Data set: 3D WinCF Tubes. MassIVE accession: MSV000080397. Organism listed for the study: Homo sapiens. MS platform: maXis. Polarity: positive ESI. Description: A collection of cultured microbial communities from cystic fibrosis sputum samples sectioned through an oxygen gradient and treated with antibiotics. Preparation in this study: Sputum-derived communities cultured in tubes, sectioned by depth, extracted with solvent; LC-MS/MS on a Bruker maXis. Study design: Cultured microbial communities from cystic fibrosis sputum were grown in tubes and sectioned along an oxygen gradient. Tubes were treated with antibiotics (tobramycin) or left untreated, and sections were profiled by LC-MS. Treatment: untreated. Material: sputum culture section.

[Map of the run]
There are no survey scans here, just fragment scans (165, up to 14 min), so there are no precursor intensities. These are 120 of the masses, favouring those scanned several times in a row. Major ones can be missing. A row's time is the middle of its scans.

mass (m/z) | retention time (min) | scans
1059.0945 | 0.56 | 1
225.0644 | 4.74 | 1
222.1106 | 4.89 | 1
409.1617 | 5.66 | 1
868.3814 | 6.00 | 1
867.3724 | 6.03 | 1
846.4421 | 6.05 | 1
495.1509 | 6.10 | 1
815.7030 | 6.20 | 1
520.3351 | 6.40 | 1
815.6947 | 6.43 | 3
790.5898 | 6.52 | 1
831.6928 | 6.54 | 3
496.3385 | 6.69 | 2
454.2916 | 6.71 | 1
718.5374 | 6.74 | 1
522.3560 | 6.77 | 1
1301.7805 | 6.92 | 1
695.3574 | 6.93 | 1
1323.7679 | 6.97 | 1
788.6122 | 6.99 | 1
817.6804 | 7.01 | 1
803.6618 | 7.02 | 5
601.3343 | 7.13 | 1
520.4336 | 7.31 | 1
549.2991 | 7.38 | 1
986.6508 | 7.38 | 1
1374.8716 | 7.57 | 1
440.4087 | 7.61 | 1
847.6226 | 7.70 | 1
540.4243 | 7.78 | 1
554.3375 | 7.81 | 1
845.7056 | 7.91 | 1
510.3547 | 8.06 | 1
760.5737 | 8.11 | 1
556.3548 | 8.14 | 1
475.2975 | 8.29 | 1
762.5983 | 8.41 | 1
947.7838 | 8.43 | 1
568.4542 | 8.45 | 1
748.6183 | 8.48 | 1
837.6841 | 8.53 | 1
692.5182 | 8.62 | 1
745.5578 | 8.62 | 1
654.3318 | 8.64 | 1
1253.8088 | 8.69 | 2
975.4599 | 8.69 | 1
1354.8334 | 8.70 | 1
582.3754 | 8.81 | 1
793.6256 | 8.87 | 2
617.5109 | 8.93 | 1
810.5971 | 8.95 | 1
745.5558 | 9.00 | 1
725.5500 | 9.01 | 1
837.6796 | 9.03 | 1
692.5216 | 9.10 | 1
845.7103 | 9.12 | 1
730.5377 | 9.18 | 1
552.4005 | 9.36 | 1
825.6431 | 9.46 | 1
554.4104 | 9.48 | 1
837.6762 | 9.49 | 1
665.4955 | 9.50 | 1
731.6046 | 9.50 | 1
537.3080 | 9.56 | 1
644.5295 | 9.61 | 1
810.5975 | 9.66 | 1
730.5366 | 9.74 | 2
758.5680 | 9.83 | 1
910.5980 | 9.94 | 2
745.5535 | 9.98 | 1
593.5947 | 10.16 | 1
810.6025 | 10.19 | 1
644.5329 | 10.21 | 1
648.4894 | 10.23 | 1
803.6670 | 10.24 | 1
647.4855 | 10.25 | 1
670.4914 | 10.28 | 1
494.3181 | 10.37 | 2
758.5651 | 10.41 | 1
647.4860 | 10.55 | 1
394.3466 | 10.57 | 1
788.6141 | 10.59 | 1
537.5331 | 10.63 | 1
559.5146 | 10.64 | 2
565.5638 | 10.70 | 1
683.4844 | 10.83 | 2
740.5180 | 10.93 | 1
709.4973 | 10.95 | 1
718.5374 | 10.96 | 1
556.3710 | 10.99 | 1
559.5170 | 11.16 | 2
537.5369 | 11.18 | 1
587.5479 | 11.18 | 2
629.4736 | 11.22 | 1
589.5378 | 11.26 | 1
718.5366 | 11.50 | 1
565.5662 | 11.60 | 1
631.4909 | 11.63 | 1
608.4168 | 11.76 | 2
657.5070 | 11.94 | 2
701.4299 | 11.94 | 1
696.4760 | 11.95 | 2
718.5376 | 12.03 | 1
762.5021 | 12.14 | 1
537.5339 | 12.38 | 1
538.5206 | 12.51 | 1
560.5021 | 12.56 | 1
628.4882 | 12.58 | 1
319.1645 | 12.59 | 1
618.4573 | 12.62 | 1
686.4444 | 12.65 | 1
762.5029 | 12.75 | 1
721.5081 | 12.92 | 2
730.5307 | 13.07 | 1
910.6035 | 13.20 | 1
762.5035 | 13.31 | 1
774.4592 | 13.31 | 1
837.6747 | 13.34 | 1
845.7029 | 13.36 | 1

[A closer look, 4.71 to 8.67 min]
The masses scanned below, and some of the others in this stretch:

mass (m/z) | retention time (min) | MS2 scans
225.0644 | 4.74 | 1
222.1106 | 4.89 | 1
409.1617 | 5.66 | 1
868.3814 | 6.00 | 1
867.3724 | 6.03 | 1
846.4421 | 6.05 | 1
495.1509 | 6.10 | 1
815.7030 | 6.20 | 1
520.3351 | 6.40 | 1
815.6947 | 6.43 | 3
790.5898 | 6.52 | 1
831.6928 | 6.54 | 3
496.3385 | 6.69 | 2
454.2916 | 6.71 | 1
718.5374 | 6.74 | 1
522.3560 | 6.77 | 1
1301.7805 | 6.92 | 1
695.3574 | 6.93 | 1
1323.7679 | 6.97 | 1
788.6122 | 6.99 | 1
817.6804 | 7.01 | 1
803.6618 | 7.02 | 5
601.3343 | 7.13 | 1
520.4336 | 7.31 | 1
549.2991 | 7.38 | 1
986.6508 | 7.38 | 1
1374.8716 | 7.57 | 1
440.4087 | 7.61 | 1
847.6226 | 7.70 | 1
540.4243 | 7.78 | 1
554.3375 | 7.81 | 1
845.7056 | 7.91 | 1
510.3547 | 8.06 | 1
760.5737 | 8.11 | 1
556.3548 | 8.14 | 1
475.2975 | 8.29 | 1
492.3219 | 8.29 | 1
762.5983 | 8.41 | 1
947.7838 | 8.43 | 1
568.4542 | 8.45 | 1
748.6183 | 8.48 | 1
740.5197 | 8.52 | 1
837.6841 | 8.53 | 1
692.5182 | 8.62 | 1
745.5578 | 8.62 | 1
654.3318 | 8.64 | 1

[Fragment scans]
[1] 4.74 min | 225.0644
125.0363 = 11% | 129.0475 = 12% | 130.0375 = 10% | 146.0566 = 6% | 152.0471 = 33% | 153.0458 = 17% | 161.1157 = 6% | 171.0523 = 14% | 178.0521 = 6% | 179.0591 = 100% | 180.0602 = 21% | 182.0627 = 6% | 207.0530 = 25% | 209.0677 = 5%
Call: [M+H]+ of C13H8N2O2; a weak lead is phenazine-1-carboxylic acid, O=C(O)c1cccc2nc3ccccc3nc12 or something close to it. Estimated probability 0.57.
Peaks: 179.0591: C12H7N2+ loss of CH2O2 | 207.0530: C13H7N2O+ loss of H2O

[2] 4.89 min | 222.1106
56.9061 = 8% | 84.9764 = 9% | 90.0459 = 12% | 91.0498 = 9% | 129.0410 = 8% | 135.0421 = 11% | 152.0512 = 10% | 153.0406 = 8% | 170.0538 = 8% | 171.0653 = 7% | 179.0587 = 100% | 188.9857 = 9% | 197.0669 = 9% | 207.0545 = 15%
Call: Best ion formula, uncertain: C12H16NO3+. This scan alone may not settle the call. Estimated probability 0.77.

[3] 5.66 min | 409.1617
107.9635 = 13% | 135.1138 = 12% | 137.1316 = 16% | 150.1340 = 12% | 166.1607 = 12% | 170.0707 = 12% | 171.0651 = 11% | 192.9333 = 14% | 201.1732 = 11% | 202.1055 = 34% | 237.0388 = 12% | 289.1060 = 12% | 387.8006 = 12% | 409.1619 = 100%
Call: Best ion formula, uncertain: C22H26NaO6+. This scan alone may not settle the call.

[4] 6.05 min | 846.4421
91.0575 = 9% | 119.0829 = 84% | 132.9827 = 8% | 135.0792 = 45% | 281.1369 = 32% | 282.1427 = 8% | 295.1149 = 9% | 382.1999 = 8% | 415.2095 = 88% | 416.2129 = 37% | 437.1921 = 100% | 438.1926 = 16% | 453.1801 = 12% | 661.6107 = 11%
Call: Best ion formula, uncertain: C48H64NO12+. Another ion of the same compound would help confirm this. Estimated probability 0.69.
Peaks: 135.0792: C9H11O+ | 281.1369: C15H21O5+ | 295.1149: C15H19O6+ | 382.1999: C23H28NO4+ | 415.2095: C24H31O6+ | 453.1801: C33H25O2+

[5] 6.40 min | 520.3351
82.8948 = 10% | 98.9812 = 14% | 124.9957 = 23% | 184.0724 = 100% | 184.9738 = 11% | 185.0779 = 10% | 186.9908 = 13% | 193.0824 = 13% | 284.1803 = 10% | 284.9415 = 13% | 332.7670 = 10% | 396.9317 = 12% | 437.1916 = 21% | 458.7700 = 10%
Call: Best ion formula, uncertain: C26H51NO7P+. This scan alone may not settle the call.

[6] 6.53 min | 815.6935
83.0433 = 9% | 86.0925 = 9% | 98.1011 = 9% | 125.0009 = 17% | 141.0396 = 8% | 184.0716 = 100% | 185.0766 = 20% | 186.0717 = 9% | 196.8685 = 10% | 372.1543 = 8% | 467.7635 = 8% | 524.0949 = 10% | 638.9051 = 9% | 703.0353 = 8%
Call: Best ion formula, uncertain: C47H96N2O6P+. Estimated probability 0.65.

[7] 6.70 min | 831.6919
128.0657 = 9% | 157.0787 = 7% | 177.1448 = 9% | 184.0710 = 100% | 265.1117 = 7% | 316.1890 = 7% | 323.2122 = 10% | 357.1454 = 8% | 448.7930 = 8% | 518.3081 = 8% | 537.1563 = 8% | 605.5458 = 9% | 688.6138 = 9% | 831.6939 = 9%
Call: Tentatively the lipid SM 42:1;O3 (C47H95N2O7P, [M+H]+). Estimated probability 0.58.

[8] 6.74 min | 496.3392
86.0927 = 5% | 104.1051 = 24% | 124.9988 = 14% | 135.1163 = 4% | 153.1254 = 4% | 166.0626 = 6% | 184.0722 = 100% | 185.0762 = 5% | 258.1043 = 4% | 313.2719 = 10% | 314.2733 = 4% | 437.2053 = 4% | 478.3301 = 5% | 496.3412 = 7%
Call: [M+H]+ of C24H50NO7P. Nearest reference: LPC 16:0; the fit is partial.
Peaks: 124.9988: C2H6O4P+ | 166.0626: C5H13NO3P+ | 313.2719: C19H37O3+ | 478.3301: C24H49NO6P+ loss of H2O | 496.3412: C24H51NO7P+ precursor

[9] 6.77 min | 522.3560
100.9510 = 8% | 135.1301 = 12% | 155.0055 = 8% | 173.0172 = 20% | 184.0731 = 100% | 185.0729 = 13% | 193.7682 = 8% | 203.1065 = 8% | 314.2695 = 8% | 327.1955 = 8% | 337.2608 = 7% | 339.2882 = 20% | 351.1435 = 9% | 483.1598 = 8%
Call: Ion formula C26H53NO7P+; adduct and structure open. Estimated probability 0.97. Likely class: Glycerophospholipids.
Peaks: 203.1065: C13H15O2+ | 314.2695: C18H36NO3+ | 339.2882: C21H39O3+

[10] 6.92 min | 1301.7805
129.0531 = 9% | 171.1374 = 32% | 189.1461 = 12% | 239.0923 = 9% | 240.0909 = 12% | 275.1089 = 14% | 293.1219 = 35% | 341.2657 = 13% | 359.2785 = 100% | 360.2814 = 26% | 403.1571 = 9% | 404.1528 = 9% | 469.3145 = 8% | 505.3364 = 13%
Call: C64H117O26+; most likely C64H116O26 as [M+H]+. No structure assigned. Estimated probability 0.76.
Peaks: 129.0531: C6H9O3+ | 171.1374: C10H19O2+ | 239.0923: C12H15O5+ | 293.1219: C12H21O8+ | 341.2657: C20H37O4+ | 359.2785: C20H39O5+ | 403.1571: C18H27O10+ | 469.3145: C26H45O7+ | 505.3364: C26H49O9+

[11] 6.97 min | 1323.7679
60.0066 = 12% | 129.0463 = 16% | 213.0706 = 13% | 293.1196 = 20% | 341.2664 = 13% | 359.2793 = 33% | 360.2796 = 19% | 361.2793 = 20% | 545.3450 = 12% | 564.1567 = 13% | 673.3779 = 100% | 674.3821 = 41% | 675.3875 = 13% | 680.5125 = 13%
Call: Appears at about the same time as scan 10, and the two masses fit one molecule, C64H116O26, as [M+H]+ there and [M+Na]+ here. That would make the ion C64H116NaO26+.

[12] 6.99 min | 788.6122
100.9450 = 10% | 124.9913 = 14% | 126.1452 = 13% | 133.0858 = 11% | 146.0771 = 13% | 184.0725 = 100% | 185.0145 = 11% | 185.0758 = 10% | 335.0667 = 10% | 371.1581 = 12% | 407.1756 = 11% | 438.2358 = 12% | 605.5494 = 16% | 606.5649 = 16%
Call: Level 3: PC 36:1 | C44H86NO8P | [M+H]+.
Peaks: 371.1581: C18H28O6P+ | 605.5494: C39H73O4+

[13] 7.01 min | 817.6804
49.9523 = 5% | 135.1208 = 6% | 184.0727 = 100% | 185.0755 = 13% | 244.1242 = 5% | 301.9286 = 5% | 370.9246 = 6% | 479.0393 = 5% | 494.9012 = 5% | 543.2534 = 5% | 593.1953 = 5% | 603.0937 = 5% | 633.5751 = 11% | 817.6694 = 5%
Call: Best ion formula, uncertain: C46H94N2O7P+. Estimated probability 0.75.

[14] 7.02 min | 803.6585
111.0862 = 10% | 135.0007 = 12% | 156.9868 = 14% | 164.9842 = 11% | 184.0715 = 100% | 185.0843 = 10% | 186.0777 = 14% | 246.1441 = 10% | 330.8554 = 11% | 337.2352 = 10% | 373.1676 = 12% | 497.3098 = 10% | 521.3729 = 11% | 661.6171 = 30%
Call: Best ion formula, uncertain: C45H92N2O7P+.
Peaks: 337.2352: C20H33O4+ | 521.3729: C26H54N2O6P+

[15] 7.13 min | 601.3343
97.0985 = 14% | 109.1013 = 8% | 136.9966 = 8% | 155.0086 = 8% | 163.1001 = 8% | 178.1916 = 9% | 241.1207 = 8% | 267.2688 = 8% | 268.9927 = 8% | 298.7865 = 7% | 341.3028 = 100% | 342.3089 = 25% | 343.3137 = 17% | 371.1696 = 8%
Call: Tentatively the lipid LPI 18:0 (C27H53O12P, [M+H]+). Estimated probability 0.63.
Peaks: 109.1013: C8H13+ | 155.0086: C3H8O5P+ | 267.2688: C18H35O+ | 341.3028: C21H41O3+

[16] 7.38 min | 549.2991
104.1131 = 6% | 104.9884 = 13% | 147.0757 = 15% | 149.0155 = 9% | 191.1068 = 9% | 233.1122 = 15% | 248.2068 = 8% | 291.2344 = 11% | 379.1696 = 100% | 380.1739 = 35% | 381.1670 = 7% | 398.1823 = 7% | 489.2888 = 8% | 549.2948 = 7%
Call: Tentative formulas, best first: C29H45N2O6S+ 0.10.

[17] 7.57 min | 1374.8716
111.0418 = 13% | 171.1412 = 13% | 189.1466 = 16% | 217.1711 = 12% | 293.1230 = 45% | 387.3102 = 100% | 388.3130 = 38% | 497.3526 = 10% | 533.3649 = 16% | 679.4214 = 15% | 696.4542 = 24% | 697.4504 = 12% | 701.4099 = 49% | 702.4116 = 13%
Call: [2M+NH4]+ of C34H62O13; a weak lead is CCCCCCCCCC(CC(=O)OC(CCCCCCC)CC(=O)O)OC1OC(C)C(O)C(O)C1OC1OC(C)C(O)C(O)C1O or something close to it. Estimated probability 0.52. Likely class: Fatty Acyls. Another ion of the same compound would help confirm this.
Peaks: 189.1466: C10H21O3+ | 293.1230: C12H21O8+ | 387.3102: C22H43O5+

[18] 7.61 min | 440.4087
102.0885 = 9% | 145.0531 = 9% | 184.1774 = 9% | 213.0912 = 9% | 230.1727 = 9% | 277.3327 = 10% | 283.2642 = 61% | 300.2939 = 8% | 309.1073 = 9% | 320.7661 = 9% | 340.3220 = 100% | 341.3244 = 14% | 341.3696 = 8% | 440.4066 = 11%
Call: C27H54NO3+; most likely C27H53NO3 as [M+H]+. No structure assigned. Estimated probability 0.90. Likely class: Fatty Acyls. This scan alone may not settle the call.
Structure candidates for C27H53NO3 [M+H]+, most likely first: CCCCCCCCCCCCCCCC(=O)OCCN1C(C)(C)CC(O)CC1(C)C (in silico): 19% | something else: 81%
Peaks: 230.1727: C12H24NO3+ | 283.2642: C18H35O2+ | 340.3220: C21H42NO2+ | 440.4066: C27H54NO3+ precursor

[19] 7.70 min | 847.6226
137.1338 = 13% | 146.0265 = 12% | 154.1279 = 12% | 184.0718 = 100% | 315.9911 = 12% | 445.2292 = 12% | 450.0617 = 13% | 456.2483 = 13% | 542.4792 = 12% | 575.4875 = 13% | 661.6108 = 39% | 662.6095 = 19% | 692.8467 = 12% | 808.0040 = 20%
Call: Tentatively the lipid PS 40:1 (C46H88NO10P, [M+H]+). What was isolated is the M+1 isotope of that ion. Estimated probability 0.63.

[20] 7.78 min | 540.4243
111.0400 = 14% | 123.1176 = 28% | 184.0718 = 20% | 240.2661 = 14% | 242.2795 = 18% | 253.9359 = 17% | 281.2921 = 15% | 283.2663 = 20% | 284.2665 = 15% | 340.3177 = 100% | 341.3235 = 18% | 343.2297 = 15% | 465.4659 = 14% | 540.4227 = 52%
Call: Best ion formula, uncertain: C31H58NO6+. This scan alone may not settle the call.

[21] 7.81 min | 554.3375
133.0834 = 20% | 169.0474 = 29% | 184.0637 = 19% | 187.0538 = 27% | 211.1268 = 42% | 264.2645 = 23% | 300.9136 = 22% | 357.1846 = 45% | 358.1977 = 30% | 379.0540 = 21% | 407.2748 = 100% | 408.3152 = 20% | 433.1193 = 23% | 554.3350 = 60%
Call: Best ion formula, uncertain: C28H50NaO9+. What was isolated is the M+1 isotope of that ion.

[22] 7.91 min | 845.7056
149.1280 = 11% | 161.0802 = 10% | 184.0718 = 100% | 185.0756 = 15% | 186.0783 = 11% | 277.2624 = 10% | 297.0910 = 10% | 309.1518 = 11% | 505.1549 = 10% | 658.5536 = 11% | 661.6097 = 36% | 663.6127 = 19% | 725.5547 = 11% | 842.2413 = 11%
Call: Tentatively the lipid PC O-40:2 (C48H94NO7P, [M+NH4]+). This scan alone may not settle the call. Estimated probability 0.67.
Peaks: 149.1280: C6H17N2O2+ | 161.0802: C7H13O4+

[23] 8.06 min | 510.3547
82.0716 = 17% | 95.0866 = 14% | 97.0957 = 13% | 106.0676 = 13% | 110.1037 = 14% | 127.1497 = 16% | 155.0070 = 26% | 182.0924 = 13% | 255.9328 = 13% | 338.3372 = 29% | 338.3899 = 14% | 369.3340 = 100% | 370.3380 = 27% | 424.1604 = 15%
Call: Fragments are those of a lysophosphatidylethanolamine. Mass fits LPE 20:0, C25H52NO7P, as [M+H]+.
Peaks: 182.0924: C6H17NO3P+ | 369.3340: C23H45O3+

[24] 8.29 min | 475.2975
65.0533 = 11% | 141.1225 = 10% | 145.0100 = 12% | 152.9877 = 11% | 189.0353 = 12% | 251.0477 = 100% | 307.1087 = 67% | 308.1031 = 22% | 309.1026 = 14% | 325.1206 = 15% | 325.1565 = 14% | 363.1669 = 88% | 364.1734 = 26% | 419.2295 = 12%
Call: Best ion formula, uncertain: C28H44O4P+.

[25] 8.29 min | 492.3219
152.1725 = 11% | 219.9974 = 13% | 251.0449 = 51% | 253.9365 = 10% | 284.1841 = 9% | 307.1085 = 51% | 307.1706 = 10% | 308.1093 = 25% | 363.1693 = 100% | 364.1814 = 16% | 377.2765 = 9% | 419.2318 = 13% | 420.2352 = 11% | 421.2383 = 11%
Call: Best ion formula, uncertain: C30H42N3O3+. Estimated probability 0.62.
Peaks: 307.1085: C18H15N2O3+ | 307.1706: C21H23O2+ | 363.1693: C22H23N2O3+ | 377.2765: C22H37N2O3+ | 419.2318: C26H31N2O3+ loss of C4H11N

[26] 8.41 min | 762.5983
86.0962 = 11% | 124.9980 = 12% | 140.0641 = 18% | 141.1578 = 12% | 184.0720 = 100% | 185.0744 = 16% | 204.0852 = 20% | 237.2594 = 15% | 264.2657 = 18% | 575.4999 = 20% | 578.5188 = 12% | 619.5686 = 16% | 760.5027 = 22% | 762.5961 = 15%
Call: Fragments are those of a phosphatidylcholine. Mass fits PC 34:0, C42H84NO8P, as [M+H]+.
Peaks: 86.0962: C5H12N+ | 124.9980: C2H6O4P+ | 204.0852: C8H14NO5+ | 264.2657: C18H34N+ | 619.5686: C40H75O4+ | 762.5961: C42H85NO8P+ precursor

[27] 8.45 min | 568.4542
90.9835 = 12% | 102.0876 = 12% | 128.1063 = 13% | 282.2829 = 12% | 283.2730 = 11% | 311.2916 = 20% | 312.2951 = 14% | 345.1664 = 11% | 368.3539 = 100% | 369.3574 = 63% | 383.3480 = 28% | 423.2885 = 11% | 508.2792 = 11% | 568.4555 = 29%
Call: Best ion formula, uncertain: C33H62NO6+. This scan alone may not settle the call. Estimated probability 0.80.
Peaks: 128.1063: C7H14NO+ | 311.2916: C20H39O2+ | 368.3539: C23H46NO2+ | 383.3480: C24H47O3+ | 568.4555: C33H62NO6+ precursor

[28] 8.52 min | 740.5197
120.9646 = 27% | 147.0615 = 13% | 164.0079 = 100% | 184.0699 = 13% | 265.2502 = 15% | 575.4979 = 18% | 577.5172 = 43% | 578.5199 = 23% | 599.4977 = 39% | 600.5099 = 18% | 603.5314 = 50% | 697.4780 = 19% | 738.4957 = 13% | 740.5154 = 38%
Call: Best ion formula, uncertain: C39H76NNaO8P+. Estimated probability 0.75. Likely class: Glycerophospholipids.
Peaks: 164.0079: C2H8NNaO4P+ | 599.4977: C37H68NaO4+ | 603.5314: C37H72NaO4+ | 697.4780: C37H71NaO8P+ loss of C2H5N | 740.5154: C39H76NNaO8P+ precursor

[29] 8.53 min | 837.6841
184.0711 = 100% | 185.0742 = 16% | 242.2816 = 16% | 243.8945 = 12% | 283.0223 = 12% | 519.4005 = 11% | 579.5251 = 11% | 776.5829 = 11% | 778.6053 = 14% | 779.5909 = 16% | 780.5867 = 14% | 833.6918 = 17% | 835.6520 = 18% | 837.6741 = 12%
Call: C49H94N2O6P+; most likely C49H93N2O6P as [M+H]+. No structure assigned. Much of the strong signal is not assigned to this ion.

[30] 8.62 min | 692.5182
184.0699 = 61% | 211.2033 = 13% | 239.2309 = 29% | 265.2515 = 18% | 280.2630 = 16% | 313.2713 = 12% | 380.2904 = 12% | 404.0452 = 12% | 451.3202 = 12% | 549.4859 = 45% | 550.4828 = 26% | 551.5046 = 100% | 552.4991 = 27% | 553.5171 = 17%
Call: Ion formula C37H75NO8P+; adduct and structure open. Estimated probability 1.00.
Peaks: 211.2033: C14H27O+ | 265.2515: C18H33O+ | 280.2630: C18H34NO+ | 313.2713: C19H37O3+ | 451.3202: C23H48O6P+ | 549.4859: C35H65O4+ | 550.4828: C34H64NO4+ | 551.5046: C35H67O4+ | 552.4991: C34H66NO4+ | 553.5171: C35H69O4+

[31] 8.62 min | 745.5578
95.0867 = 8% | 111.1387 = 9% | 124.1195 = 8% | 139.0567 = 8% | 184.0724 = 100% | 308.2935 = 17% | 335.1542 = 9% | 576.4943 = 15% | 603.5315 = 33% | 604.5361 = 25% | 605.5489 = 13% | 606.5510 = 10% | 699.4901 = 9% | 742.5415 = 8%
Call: Best ion formula, uncertain: C41H79NO8P+. What was isolated is the M+1 isotope of that ion. Estimated probability 0.65.

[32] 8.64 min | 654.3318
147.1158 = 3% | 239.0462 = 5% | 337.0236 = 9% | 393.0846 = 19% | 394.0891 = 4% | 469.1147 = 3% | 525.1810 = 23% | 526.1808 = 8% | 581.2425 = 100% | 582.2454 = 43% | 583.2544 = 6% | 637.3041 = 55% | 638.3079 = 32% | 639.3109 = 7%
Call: Best ion formula, uncertain: C33H54NO8P2+. This spectrum alone may not be enough to confirm it. Estimated probability 0.57.
Structure candidates for C33H50O8P2 [M+NH4]+, most likely first: CC(C)(C)c1ccc(OP2(=O)OCC3(CO2)COP(=O)(Oc2ccc(C(C)(C)C)cc2C(C)(C)C)OC3)c(C(C)(C)C)c1: 30% | something else: 70%
Peaks: 239.0462: C11H12O4P+ | 393.0846: C15H23O8P2+ | 525.1810: C25H35O8P2+ | 581.2425: C29H43O8P2+ loss of C4H11N | 583.2544: C29H45O8P2+ loss of C4H9N | 637.3041: C33H51O8P2+ loss of NH3

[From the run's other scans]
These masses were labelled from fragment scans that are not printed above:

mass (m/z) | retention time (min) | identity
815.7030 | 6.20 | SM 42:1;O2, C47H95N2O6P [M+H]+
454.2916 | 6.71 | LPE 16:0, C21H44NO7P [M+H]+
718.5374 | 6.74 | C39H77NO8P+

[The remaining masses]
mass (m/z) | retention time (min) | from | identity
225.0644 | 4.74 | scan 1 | tentatively phenazine-1-carboxylic acid or an isomer, C13H8N2O2 [M+H]+
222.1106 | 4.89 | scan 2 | tentatively C12H16NO3+
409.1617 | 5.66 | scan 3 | tentatively C22H26NaO6+
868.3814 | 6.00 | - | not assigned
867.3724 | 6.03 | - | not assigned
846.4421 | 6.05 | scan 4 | tentatively C48H64NO12+
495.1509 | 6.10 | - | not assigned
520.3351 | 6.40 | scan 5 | tentatively C26H51NO7P+
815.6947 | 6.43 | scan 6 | tentatively C47H96N2O6P+
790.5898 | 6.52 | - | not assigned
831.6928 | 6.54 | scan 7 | tentatively SM 42:1;O3, C47H95N2O7P [M+H]+
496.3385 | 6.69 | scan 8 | tentatively LPC 16:0 or an isomer, C24H50NO7P [M+H]+
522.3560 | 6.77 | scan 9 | C26H53NO7P+
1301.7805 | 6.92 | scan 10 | probably C64H116O26 [M+H]+
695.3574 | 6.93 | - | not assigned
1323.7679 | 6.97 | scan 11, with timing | probably [M+Na]+ of the molecule that gives 1301.7805 (C64H116O26)
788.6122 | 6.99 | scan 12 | PC 36:1, C44H86NO8P [M+H]+
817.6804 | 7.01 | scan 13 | tentatively C46H94N2O7P+
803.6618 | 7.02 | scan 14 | tentatively C45H92N2O7P+
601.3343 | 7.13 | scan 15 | tentatively LPI 18:0, C27H53O12P [M+H]+
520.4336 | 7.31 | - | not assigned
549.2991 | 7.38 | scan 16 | not assigned
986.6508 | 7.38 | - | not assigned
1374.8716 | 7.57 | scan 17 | tentatively CCCCCCCCCC(CC(=O)OC(CCCCCCC)CC(=O)O)OC1OC(C)C(O)C(O)C1OC1OC(C)C(O)C(O)C1O or an isomer, C34H62O13 [2M+NH4]+
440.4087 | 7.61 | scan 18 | probably C27H53NO3 [M+H]+
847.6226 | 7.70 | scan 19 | perhaps an isotope peak of C46H89NO10P+
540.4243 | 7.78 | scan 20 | tentatively C31H58NO6+
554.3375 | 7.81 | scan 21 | perhaps an isotope peak of C28H50NaO9+
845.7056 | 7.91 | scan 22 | tentatively PC O-40:2, C48H94NO7P [M+NH4]+
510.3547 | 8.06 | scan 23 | LPE 20:0, C25H52NO7P [M+H]+
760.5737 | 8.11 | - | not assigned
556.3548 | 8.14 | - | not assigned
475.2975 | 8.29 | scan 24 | tentatively C28H44O4P+
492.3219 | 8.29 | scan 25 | tentatively C30H42N3O3+
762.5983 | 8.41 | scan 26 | PC 34:0, C42H84NO8P [M+H]+
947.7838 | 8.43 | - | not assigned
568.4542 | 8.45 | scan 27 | tentatively C33H62NO6+
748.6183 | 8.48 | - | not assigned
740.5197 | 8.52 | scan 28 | tentatively C39H76NNaO8P+
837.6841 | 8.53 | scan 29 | probably C49H93N2O6P [M+H]+ (the spectrum may be mixed)
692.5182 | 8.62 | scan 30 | C37H75NO8P+
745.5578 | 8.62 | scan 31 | perhaps an isotope peak of C41H79NO8P+
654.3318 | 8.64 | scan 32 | tentatively C33H54NO8P2+

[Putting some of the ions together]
- At 6.92 min, 2 masses probably come from one molecule, C64H116O26: 1301.7805 [M+H]+ and 1323.7679 [M+Na]+.